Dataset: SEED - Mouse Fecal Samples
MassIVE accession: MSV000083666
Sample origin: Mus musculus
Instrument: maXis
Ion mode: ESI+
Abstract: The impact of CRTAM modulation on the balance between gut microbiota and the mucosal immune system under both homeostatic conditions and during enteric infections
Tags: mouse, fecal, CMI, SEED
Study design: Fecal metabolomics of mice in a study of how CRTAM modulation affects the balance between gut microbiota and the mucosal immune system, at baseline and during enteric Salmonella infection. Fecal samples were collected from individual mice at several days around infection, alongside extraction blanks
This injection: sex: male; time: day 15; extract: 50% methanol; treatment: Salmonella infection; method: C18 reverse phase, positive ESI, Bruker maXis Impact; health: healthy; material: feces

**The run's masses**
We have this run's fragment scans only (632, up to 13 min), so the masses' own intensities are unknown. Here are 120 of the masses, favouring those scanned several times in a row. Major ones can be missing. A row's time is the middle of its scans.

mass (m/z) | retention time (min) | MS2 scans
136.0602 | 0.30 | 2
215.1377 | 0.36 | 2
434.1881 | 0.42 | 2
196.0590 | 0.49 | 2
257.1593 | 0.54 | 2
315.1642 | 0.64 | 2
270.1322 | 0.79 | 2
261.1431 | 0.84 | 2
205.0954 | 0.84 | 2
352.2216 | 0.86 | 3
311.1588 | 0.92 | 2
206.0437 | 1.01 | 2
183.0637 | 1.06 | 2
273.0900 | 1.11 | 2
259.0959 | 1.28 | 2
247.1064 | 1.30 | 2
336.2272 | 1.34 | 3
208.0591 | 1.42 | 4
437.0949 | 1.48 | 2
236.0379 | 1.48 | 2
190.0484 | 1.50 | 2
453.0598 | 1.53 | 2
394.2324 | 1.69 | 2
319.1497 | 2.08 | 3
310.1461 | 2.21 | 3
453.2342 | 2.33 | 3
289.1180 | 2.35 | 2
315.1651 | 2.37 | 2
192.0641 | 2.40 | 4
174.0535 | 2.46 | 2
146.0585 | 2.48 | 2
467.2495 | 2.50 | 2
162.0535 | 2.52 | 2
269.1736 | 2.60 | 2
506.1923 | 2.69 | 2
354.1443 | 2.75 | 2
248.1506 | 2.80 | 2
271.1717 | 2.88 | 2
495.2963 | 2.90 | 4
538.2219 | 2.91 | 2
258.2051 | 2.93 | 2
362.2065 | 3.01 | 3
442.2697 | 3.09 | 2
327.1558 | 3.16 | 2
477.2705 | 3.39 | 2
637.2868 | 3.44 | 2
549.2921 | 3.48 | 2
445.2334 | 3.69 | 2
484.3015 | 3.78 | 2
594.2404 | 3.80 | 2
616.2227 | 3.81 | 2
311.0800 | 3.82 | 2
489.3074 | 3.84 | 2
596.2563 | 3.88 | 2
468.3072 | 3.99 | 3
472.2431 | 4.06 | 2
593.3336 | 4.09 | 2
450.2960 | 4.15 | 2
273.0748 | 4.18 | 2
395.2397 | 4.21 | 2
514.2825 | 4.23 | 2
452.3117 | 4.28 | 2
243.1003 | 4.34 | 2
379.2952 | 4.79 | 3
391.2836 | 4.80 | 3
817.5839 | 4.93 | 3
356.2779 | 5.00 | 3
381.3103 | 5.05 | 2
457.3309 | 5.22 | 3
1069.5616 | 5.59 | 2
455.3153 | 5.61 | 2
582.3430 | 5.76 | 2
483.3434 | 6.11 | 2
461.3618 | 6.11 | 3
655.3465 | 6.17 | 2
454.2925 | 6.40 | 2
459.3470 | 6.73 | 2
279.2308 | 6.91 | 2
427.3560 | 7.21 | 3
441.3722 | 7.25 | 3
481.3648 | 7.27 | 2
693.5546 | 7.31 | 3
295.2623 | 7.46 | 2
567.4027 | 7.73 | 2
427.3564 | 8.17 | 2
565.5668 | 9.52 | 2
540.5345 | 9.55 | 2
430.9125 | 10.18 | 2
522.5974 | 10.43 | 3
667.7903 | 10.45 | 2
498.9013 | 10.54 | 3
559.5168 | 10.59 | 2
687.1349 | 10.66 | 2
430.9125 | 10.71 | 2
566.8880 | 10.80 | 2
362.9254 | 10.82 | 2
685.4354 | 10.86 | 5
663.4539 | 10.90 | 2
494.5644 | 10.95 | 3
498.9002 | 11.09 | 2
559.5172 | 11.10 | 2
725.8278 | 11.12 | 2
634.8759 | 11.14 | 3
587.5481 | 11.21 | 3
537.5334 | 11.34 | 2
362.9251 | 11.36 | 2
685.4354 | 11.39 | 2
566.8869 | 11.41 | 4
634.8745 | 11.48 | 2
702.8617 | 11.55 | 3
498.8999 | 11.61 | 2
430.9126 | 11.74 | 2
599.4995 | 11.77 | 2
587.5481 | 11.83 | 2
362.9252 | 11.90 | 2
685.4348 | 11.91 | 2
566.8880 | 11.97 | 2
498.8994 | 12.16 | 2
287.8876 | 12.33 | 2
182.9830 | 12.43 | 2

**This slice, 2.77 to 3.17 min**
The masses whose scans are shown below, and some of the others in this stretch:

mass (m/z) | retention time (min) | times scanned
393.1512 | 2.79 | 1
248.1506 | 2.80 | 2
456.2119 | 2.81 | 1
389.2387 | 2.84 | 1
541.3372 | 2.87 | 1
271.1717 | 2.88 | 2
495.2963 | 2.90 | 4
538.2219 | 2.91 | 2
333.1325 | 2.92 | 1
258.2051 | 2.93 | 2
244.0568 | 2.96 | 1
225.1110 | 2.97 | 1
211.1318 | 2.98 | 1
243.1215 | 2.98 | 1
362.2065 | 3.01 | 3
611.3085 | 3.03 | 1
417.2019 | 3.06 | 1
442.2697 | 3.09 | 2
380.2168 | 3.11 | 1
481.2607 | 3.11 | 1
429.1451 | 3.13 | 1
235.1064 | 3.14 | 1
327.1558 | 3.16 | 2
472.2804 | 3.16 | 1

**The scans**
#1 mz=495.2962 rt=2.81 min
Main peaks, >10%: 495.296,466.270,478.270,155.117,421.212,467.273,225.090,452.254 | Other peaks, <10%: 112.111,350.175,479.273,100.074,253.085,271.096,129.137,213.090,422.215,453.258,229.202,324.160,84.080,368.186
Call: Ion C28H39N4O4+, likely [M+H]+ of C28H38N4O4; structure open. Class: Macrolactams.
Fragment ions:
495.296 C28H39N4O4+ precursor
478.270 C28H36N3O4+ (NH3 lost)
466.270 C27H36N3O4+ (CH3N lost)
452.254 C26H34N3O4+ (C2H5N lost)
421.212 C25H29N2O4+ (C3H10N2 lost)
253.085 C16H13O3+
225.090 C15H13O2+
213.090 C14H13O2+
155.117 C8H15N2O+
129.137 C7H17N2+
112.111 C7H14N+
100.074 C5H10NO+
84.080 C5H10N+
Possible structures for C28H38N4O4 [M+H]+ (probability):
O=C1CC2NCCCNCCCCN(CCCN1)C(=O)CCc1ccc(O)c(c1)Oc1ccc2cc1 (in silico), p=0.17
something else, p=0.83

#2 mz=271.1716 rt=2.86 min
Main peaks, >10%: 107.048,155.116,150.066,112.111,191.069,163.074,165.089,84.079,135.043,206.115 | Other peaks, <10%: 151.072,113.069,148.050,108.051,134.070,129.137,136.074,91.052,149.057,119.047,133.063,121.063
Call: Low-mass fragments fit 129.137 C7H17N2+, 112.111 C7H14N+, 84.079 C5H10N+. Commonly read as 84.079 (lysine or pipecolate immonium), though other structures fit.

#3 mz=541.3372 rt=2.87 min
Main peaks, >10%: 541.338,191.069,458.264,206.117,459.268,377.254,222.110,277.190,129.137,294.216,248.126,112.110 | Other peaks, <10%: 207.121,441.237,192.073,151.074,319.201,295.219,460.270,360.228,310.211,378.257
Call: Ion C30H45N4O5+, likely [M+H]+ of C30H44N4O5; structure open.
Fragment ions:
541.338 C30H45N4O5+ precursor
248.126 C14H18NO3+
222.110 C12H16NO3+
206.117 C12H16NO2+
191.069 C11H11O3+
151.074 C9H11O2+
129.137 C7H17N2+
112.110 C7H14N+

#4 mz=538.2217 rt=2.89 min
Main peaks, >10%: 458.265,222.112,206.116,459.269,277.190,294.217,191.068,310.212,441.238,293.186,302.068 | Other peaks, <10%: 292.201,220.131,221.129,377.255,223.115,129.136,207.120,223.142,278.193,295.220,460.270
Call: Ion C25H36N3O8S+, likely [M+H]+ of C25H35N3O8S; structure open. A better scan would help confirm this.
Fragment ions:
458.265 C25H36N3O5+ (SO3 lost)
441.238 C25H33N2O5+ (H3NO3S lost)
302.068 C12H16NO6S+
223.142 C12H19N2O2+
220.131 C13H18NO2+
206.116 C12H16NO2+
191.068 C11H11O3+
129.136 C7H17N2+

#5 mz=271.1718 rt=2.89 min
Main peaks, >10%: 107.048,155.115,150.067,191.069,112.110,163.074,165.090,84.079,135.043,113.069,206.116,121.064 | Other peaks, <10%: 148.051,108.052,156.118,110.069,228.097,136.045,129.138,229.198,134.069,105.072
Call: Low-mass fragments fit 129.138 C7H17N2+, 112.110 C7H14N+, 84.079 C5H10N+. Commonly read as 84.079 (lysine or pipecolate immonium), though other structures fit.

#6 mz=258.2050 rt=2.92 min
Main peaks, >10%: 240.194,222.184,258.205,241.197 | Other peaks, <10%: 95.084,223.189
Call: Ion C14H28NO3+, likely [M+H]+ of C14H27NO3; structure open.
Fragment ions:
258.205 C14H28NO3+ precursor
240.194 C14H26NO2+ (H2O lost)
222.184 C14H24NO+ (2 H2O lost)
95.084 C7H11+ (C7H17NO3 lost)
Possible structures for C14H27NO3 [M+H]+ (probability):
CC1NC(CCCCCCCC(=O)O)CCC1O, p=0.21
something else, p=0.79

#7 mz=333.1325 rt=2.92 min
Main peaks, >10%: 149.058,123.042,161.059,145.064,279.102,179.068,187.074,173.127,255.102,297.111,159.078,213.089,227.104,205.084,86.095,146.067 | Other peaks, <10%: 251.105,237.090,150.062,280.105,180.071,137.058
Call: Losses from the precursor: 2 H2O to 297.111, C6H10O4 to 187.074. Low-mass fragments fit 86.095 C5H12N+.

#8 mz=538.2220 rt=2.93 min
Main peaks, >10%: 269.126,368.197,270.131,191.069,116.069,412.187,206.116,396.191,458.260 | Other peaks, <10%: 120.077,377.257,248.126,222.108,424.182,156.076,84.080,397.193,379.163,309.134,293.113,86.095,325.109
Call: Ion C25H36N3O8S+, likely [M+H]+ of C25H35N3O8S; structure open. A better scan would help confirm this.
Fragment ions:
458.260 C25H36N3O5+ (SO3 lost)
325.109 C16H21O5S+
248.126 C14H18NO3+
206.116 C12H16NO2+
191.069 C11H11O3+
116.069 C5H10NO2+
86.095 C5H12N+
84.080 C5H10N+

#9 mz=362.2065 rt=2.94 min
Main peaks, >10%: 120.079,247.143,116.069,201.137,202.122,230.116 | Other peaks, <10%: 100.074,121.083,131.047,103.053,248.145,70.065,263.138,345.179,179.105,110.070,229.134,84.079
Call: Tentatively Val-Phe-Pro, CC(C)C(N)C(=O)NC(Cc1ccccc1)C(=O)N1CCCC1C(=O)O or a related isomer (C19H27N3O4, [M+H]+). Class: Carboxylic acids and derivatives.
Fragment ions:
345.179 C19H25N2O4+ (NH3 lost)
263.138 C14H19N2O3+ (C5H9NO lost)
247.143 C14H19N2O2+ (C5H9NO2 lost)
230.116 C14H16NO2+ (C5H12N2O2 lost)
202.122 C13H16NO+ (C6H12N2O3 lost)
201.137 C13H17N2+ (C6H11NO4 lost)
179.105 C11H15O2+ (C8H13N3O2 lost)
131.047 C9H7O+
120.079 C8H10N+
116.069 C5H10NO2+
103.053 C8H7+
100.074 C5H10NO+
70.065 C4H8N+
Possible structures for C19H27N3O4 [M+H]+ (probability):
Val-Phe-Pro, CC(C)C(N)C(=O)NC(Cc1ccccc1)C(=O)N1CCCC1C(=O)O, p=0.07
Phe-Val-Pro, CC(C)C(NC(=O)C(N)Cc1ccccc1)C(=O)N1CCCC1C(=O)O, p=0.05
something else, p=0.88

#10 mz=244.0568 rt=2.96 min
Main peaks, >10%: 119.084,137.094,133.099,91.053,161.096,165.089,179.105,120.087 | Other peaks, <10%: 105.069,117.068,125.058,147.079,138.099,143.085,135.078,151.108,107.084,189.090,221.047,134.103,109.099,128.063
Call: Ion formula C11H11NNaO4+; adduct and structure open. This ion alone may not settle the call. Some main peaks are unassigned, so the spectrum may be mixed.

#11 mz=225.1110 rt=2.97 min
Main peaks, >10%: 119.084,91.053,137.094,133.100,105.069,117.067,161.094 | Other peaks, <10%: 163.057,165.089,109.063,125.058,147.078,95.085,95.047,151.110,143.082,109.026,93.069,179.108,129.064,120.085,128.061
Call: Ion formula C12H17O4+; adduct and structure open.
Fragment ions:
165.089 C10H13O2+ (C2H4O2 lost)
161.094 C11H13O+ (CH2O2 + H2O lost)
151.110 C10H15O+ (C2H2O3 lost)
147.078 C10H11O+ (C2H6O3 lost)
137.094 C9H13O+ (C3H4O3 lost)
133.100 C10H13+ (C2H4O4 lost)
125.058 C7H9O2+ (C5H8O2 lost)
119.084 C9H11+ (C3H6O4 lost)
109.063 C7H9O+ (C5H8O3 lost)
109.026 C6H5O2+ (C6H12O2 lost)
105.069 C8H9+ (C4H8O4 lost)
95.085 C7H11+ (C5H6O4 lost)
95.047 C6H7O+ (C6H10O3 lost)
93.069 C7H9+ (C5H8O4 lost)
91.053 C7H7+ (C5H10O4 lost)

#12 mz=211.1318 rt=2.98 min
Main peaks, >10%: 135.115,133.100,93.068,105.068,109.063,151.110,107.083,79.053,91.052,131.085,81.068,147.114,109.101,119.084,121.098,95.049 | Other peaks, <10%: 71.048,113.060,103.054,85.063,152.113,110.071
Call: Ion formula C12H19O3+; adduct and structure open.
Fragment ions:
151.110 C10H15O+ (C2H4O2 lost)
147.114 C11H15+ (CH2O2 + H2O lost)
135.115 C10H15+ (C2H4O3 lost)
133.100 C10H13+ (C2H6O3 lost)
131.085 C10H11+
121.098 C9H13+ (C3H6O3 lost)
119.084 C9H11+ (C3H8O3 lost)
113.060 C6H9O2+ (C6H10O lost)
109.101 C8H13+ (C4H6O3 lost)
109.063 C7H9O+ (C5H10O2 lost)
107.083 C8H11+ (C4H8O3 lost)
105.068 C8H9+ (C4H10O3 lost)
103.054 C8H7+
95.049 C6H7O+ (C6H12O2 lost)
93.068 C7H9+ (C5H10O3 lost)
91.052 C7H7+ (C5H12O3 lost)
85.063 C5H9O+ (C7H10O2 lost)
81.068 C6H9+ (C6H10O3 lost)
79.053 C6H7+ (C6H12O3 lost)
71.048 C4H7O+ (C8H12O2 lost)
Possible structures for C12H18O3 [M+H]+ (probability):
Jasmonic acid, CCC=CCC1C(=O)CCC1CC(=O)O, p=0.18
something else, p=0.82

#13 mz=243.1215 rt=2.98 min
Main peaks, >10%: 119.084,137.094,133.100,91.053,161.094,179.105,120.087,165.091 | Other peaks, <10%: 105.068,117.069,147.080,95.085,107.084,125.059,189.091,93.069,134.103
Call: Ion C12H19O5+, likely [M+H]+ of C12H18O5; structure open.
Fragment ions:
189.091 C12H13O2+ (3 H2O lost)
179.105 C11H15O2+ (CH2O2 + H2O lost)
165.091 C10H13O2+ (C2H6O3 lost)
161.094 C11H13O+
147.080 C10H11O+
137.094 C9H13O+ (C3H6O4 lost)
133.100 C10H13+ (C2H6O5 lost)
125.059 C7H9O2+ (C5H10O3 lost)
119.084 C9H11+ (C3H8O5 lost)
117.069 C9H9+
107.084 C8H11+ (C4H8O5 lost)
105.068 C8H9+ (C4H10O5 lost)
95.085 C7H11+ (C5H8O5 lost)
93.069 C7H9+ (C5H10O5 lost)
91.053 C7H7+ (C5H12O5 lost)

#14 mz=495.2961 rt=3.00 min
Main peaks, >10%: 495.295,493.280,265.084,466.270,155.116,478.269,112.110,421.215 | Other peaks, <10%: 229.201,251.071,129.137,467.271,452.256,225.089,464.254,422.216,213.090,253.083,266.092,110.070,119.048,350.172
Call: Ion C28H39N4O4+, likely [M+H]+ of C28H38N4O4; structure open. A better scan would help confirm this.
Fragment ions:
495.295 C28H39N4O4+ precursor
478.269 C28H36N3O4+ (NH3 lost)
464.254 C27H34N3O4+ (CH5N lost)
421.215 C24H29N4O3+ (C4H10O lost)
350.172 C22H24NO3+ (C6H15N3O lost)
265.084 C17H13O3+
253.083 C16H13O3+
229.201 C11H25N4O+
225.089 C15H13O2+
213.090 C14H13O2+
155.116 C8H15N2O+
129.137 C7H17N2+
119.048 C8H7O+
112.110 C7H14N+
110.070 C5H8N3+
Possible structures for C28H38N4O4 [M+H]+ (probability):
O=C1CC2NCCCNCCCCN(CCCN1)C(=O)CCc1ccc(O)c(c1)Oc1ccc2cc1 (in silico), p=0.11
O=C1CC2NCCCNCCCCN(CCCN1)C(=O)C(Cc1ccc(O)cc1)c1cc2ccc1O (in silico), p=0.03
something else, p=0.86

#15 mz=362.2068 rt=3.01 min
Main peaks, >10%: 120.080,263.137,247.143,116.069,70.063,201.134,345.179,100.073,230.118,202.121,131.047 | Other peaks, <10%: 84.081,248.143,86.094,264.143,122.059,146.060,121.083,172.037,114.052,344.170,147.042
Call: Tentatively Val-Phe-Pro, CC(C)C(N)C(=O)NC(Cc1ccccc1)C(=O)N1CCCC1C(=O)O or a related isomer (C19H27N3O4, [M+H]+). Class: Carboxylic acids and derivatives.
Fragment ions:
345.179 C19H25N2O4+ (NH3 lost)
263.137 C14H19N2O3+ (C5H9NO lost)
248.143 C18H18N+
247.143 C14H19N2O2+ (C5H9NO2 lost)
202.121 C13H16NO+ (C6H12N2O3 lost)
172.037 C10H6NO2+ (C9H22N2O2 lost)
147.042 C9H7O2+
146.060 C9H8NO+
131.047 C9H7O+
122.059 C7H8NO+
120.080 C8H10N+
116.069 C5H10NO2+
114.052 C5H8NO2+
100.073 C5H10NO+
86.094 C5H12N+
84.081 C5H10N+

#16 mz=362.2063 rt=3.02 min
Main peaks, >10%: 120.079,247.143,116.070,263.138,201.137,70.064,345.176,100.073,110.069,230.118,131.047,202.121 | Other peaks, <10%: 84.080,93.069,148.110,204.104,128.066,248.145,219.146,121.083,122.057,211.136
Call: Tentatively Val-Phe-Pro, CC(C)C(N)C(=O)NC(Cc1ccccc1)C(=O)N1CCCC1C(=O)O or a related isomer (C19H27N3O4, [M+H]+). Class: Carboxylic acids and derivatives.
Fragment ions:
345.176 C19H25N2O4+ (NH3 lost)
263.138 C14H19N2O3+ (C5H9NO lost)
247.143 C14H19N2O2+ (C5H9NO2 lost)
219.146 C13H19N2O+ (C6H9NO3 lost)
202.121 C13H16NO+ (C6H12N2O3 lost)
201.137 C13H17N2+ (C6H11NO4 lost)
148.110 C10H14N+
131.047 C9H7O+
120.079 C8H10N+
116.070 C5H10NO2+
110.069 C5H8N3+
100.073 C5H10NO+
93.069 C7H9+
84.080 C5H10N+
70.064 C4H8N+

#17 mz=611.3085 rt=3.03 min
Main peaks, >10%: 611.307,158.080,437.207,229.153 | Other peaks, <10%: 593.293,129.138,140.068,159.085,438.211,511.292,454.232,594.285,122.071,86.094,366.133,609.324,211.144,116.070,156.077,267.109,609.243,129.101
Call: Losses from the precursor: H2O to 593.293. Low-mass fragments fit 129.138 C7H17N2+, 86.094 C5H12N+. Candidate ion formulas, none certain: C37H43N2O6+ 0.12.

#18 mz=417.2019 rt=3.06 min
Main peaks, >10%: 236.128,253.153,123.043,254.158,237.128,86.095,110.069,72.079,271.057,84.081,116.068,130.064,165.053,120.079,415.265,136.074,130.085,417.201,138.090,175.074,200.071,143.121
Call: Ion formula probably C22H29N2O6+.
Fragment ions:
417.201 C22H29N2O6+ precursor
271.057 C15H11O5+ (C7H18N2O lost)
253.153 C13H21N2O3+ (C9H8O3 lost)
200.071 C12H10NO2+
175.074 C11H11O2+
165.053 C9H9O3+
138.090 C8H12NO+
136.074 C8H10NO+
130.085 C6H12NO2+
130.064 C9H8N+
123.043 C7H7O2+
120.079 C8H10N+
116.068 C5H10NO2+
86.095 C5H12N+
84.081 C5H10N+
72.079 C4H10N+
Possible structures for C22H28N2O6 [M+H]+ (probability):
O=C(CCc1ccc(O)cc1O)NCCCCNC(=O)CCc1ccc(O)cc1O, p=0.16
something else, p=0.84

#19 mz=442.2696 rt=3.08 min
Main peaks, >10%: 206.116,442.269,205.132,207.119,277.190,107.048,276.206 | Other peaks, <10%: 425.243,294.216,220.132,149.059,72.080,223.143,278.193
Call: Ion C25H36N3O4+, likely [M+H]+ of C25H35N3O4; structure open. Class: Phenols.
Fragment ions:
442.269 C25H36N3O4+ precursor
425.243 C25H33N2O4+ (NH3 lost)
276.206 C16H26N3O+ (C9H10O3 lost)
220.132 C13H18NO2+
206.116 C12H16NO2+
205.132 C12H17N2O+
149.059 C9H9O2+
107.048 C7H7O+
72.080 C4H10N+
Possible structures for C25H35N3O4 [M+H]+ (probability):
NCCCCN(CCCNC(=O)CCc1ccc(O)cc1)C(=O)CCc1ccc(O)cc1 (in silico), p=0.11
O=C(CCc1ccc(O)cc1)NCCCCNCCCNC(=O)CCc1ccc(O)cc1 (in silico), p=0.05
something else, p=0.84

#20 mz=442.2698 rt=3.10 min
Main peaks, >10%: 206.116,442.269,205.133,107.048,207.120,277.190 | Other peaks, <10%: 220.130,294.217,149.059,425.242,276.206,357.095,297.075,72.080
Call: Ion C25H36N3O4+, likely [M+H]+ of C25H35N3O4; structure open. Class: Phenols.
Fragment ions:
442.269 C25H36N3O4+ precursor
425.242 C25H33N2O4+ (NH3 lost)
276.206 C16H26N3O+ (C9H10O3 lost)
220.130 C13H18NO2+
206.116 C12H16NO2+
205.133 C12H17N2O+
149.059 C9H9O2+
107.048 C7H7O+
72.080 C4H10N+
Possible structures for C25H35N3O4 [M+H]+ (probability):
NCCCCN(CCCNC(=O)CCc1ccc(O)cc1)C(=O)CCc1ccc(O)cc1 (in silico), p=0.11
O=C(CCc1ccc(O)cc1)NCCCCNCCCNC(=O)CCc1ccc(O)cc1 (in silico), p=0.05
something else, p=0.84

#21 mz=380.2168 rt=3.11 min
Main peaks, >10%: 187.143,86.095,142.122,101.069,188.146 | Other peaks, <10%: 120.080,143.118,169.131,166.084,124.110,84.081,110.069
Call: Ion C19H30N3O5+, likely [M+H]+ of C19H29N3O5; structure open. Class: Polypeptides.
Fragment ions:
187.143 C9H19N2O2+ (C10H11NO3 lost)
169.131 C9H17N2O+
166.084 C9H12NO2+
143.118 C7H15N2O+
142.122 C8H16NO+
120.080 C8H10N+
101.069 C4H9N2O+
86.095 C5H12N+
Possible structures for C19H29N3O5 [M+H]+ (probability):
Thr-Ile-Phe, CCC(C)C(NC(=O)C(N)C(C)O)C(=O)NC(Cc1ccccc1)C(=O)O, p=0.44
Thr-Leu-Phe, CC(C)CC(NC(=O)C(N)C(C)O)C(=O)NC(Cc1ccccc1)C(=O)O, p=0.07
something else, p=0.49

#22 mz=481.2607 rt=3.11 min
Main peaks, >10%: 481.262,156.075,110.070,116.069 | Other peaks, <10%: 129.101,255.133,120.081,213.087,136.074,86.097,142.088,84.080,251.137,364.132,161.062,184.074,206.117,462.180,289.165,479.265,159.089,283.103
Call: Low-mass fragments fit 116.069 C5H10NO2+, 86.097 C5H12N+, 84.080 C5H10N+. Commonly read as 84.080 (lysine or pipecolate immonium), though other structures fit.

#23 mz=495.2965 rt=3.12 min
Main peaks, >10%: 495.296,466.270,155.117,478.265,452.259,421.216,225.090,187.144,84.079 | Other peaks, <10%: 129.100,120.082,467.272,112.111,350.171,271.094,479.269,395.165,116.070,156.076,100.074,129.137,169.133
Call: Ion C28H39N4O4+, likely [M+H]+ of C28H38N4O4; structure open. A better scan would help confirm this.
Fragment ions:
495.296 C28H39N4O4+ precursor
478.265 C28H36N3O4+ (NH3 lost)
421.216 C24H29N4O3+ (C4H10O lost)
395.165 C21H23N4O4+ (C7H16 lost)
350.171 C22H24NO3+ (C6H15N3O lost)
225.090 C15H13O2+
187.144 C9H19N2O2+
169.133 C9H17N2O+
155.117 C8H15N2O+
129.137 C7H17N2+
129.100 C6H13N2O+
116.070 C5H10NO2+
112.111 C7H14N+
100.074 C5H10NO+
84.079 C5H10N+
Possible structures for C28H38N4O4 [M+H]+ (probability):
O=C1CC2NCCCNCCCCN(CCCN1)C(=O)CCc1ccc(O)c(c1)Oc1ccc2cc1 (in silico), p=0.10
something else, p=0.90

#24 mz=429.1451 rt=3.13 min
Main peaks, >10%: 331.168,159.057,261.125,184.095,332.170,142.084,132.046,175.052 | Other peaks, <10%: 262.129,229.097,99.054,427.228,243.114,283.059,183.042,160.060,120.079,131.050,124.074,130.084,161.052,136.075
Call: Ion C15H30N2O8PS+, likely [M+H]+ of C15H29N2O8PS; structure open. Class: Carboxylic acids and derivatives.
Fragment ions:
331.168 C15H27N2O4S+ (H3PO4 lost)
184.095 C9H14NO3+
159.057 C6H11N2OS+
142.084 C7H12NO2+
136.075 C8H10NO+
132.046 C5H10NOS+
131.050 C6H11OS+
130.084 C6H12NO2+
124.074 C7H10NO+
120.079 C8H10N+
99.054 C4H7N2O+
Possible structures for C15H29N2O8PS [M+H]+ (probability):
butanoyl-4'-phosphopantetheine, CCCC(=O)SCCNC(=O)CCNC(=O)C(O)C(C)(C)COP(=O)(O)O, p=0.47
something else, p=0.53

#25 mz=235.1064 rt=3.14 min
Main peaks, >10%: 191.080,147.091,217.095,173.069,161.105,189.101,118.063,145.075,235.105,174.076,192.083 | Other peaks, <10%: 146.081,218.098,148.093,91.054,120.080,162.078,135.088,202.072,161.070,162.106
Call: [M+H]+ of C12H14N2O3; best candidate, uncertain: 4-(2-hydroxyethyl)-6,7-dimethyl-1H-quinoxaline-2,3-dione, Cc1cc2[nH]c(=O)c(=O)n(CCO)c2cc1C.
Fragment ions:
235.105 C12H15N2O3+ precursor
217.095 C12H13N2O2+ (H2O lost)
191.080 C10H11N2O2+ (C2H4O lost)
189.101 C11H13N2O+ (CH2O2 lost)
173.069 C10H9N2O+ (C2H6O2 lost)
161.105 C10H13N2+ (C2H2O3 lost)
147.091 C9H11N2+ (C3H4O3 lost)
145.075 C9H9N2+ (C3H6O3 lost)
118.063 C8H8N+ (C4H7NO3 lost)
91.054 C7H7+ (C5H8N2O3 lost)
Possible structures for C12H14N2O3 [M+H]+ (probability):
4-(2-hydroxyethyl)-6,7-dimethyl-1H-quinoxaline-2,3-dione, Cc1cc2[nH]c(=O)c(=O)n(CCO)c2cc1C, p=0.58
something else, p=0.42

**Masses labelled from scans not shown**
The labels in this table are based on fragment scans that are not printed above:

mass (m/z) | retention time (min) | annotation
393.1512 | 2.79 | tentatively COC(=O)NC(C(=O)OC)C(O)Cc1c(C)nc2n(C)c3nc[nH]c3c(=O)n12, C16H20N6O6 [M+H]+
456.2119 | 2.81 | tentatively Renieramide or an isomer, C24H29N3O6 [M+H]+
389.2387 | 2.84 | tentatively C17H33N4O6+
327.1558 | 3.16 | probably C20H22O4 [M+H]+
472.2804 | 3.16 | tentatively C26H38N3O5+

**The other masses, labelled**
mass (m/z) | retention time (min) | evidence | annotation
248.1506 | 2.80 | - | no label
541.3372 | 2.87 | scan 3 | probably C30H44N4O5 [M+H]+
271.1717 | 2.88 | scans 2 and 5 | no label
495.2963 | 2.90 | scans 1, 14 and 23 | probably C28H38N4O4 [M+H]+
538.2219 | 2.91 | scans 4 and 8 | probably C25H35N3O8S [M+H]+
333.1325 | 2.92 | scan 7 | no label
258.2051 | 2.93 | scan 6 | probably C14H27NO3 [M+H]+
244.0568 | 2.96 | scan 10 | probably C11H11NNaO4+ (the spectrum may be mixed)
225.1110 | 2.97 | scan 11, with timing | probably [M+H-H2O]+ of the molecule that gives 243.1215 (C12H18O5)
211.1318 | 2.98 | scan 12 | C12H19O3+
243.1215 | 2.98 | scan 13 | probably C12H18O5 [M+H]+
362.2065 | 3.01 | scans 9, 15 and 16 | tentatively Val-Phe-Pro or an isomer, C19H27N3O4 [M+H]+
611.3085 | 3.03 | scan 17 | no label
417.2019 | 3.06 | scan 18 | tentatively C22H29N2O6+
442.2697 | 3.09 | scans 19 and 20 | probably C25H35N3O4 [M+H]+
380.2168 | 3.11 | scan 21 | probably C19H29N3O5 [M+H]+
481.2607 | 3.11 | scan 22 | no label
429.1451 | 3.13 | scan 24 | probably C15H29N2O8PS [M+H]+
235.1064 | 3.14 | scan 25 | tentatively 4-(2-hydroxyethyl)-6,7-dimethyl-1H-quinoxaline-2,3-dione, C12H14N2O3 [M+H]+

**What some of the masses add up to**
- At 2.98 min, 2 masses probably come from one molecule, C12H18O5: 243.1215 [M+H]+ and 225.1110 [M+H-H2O]+.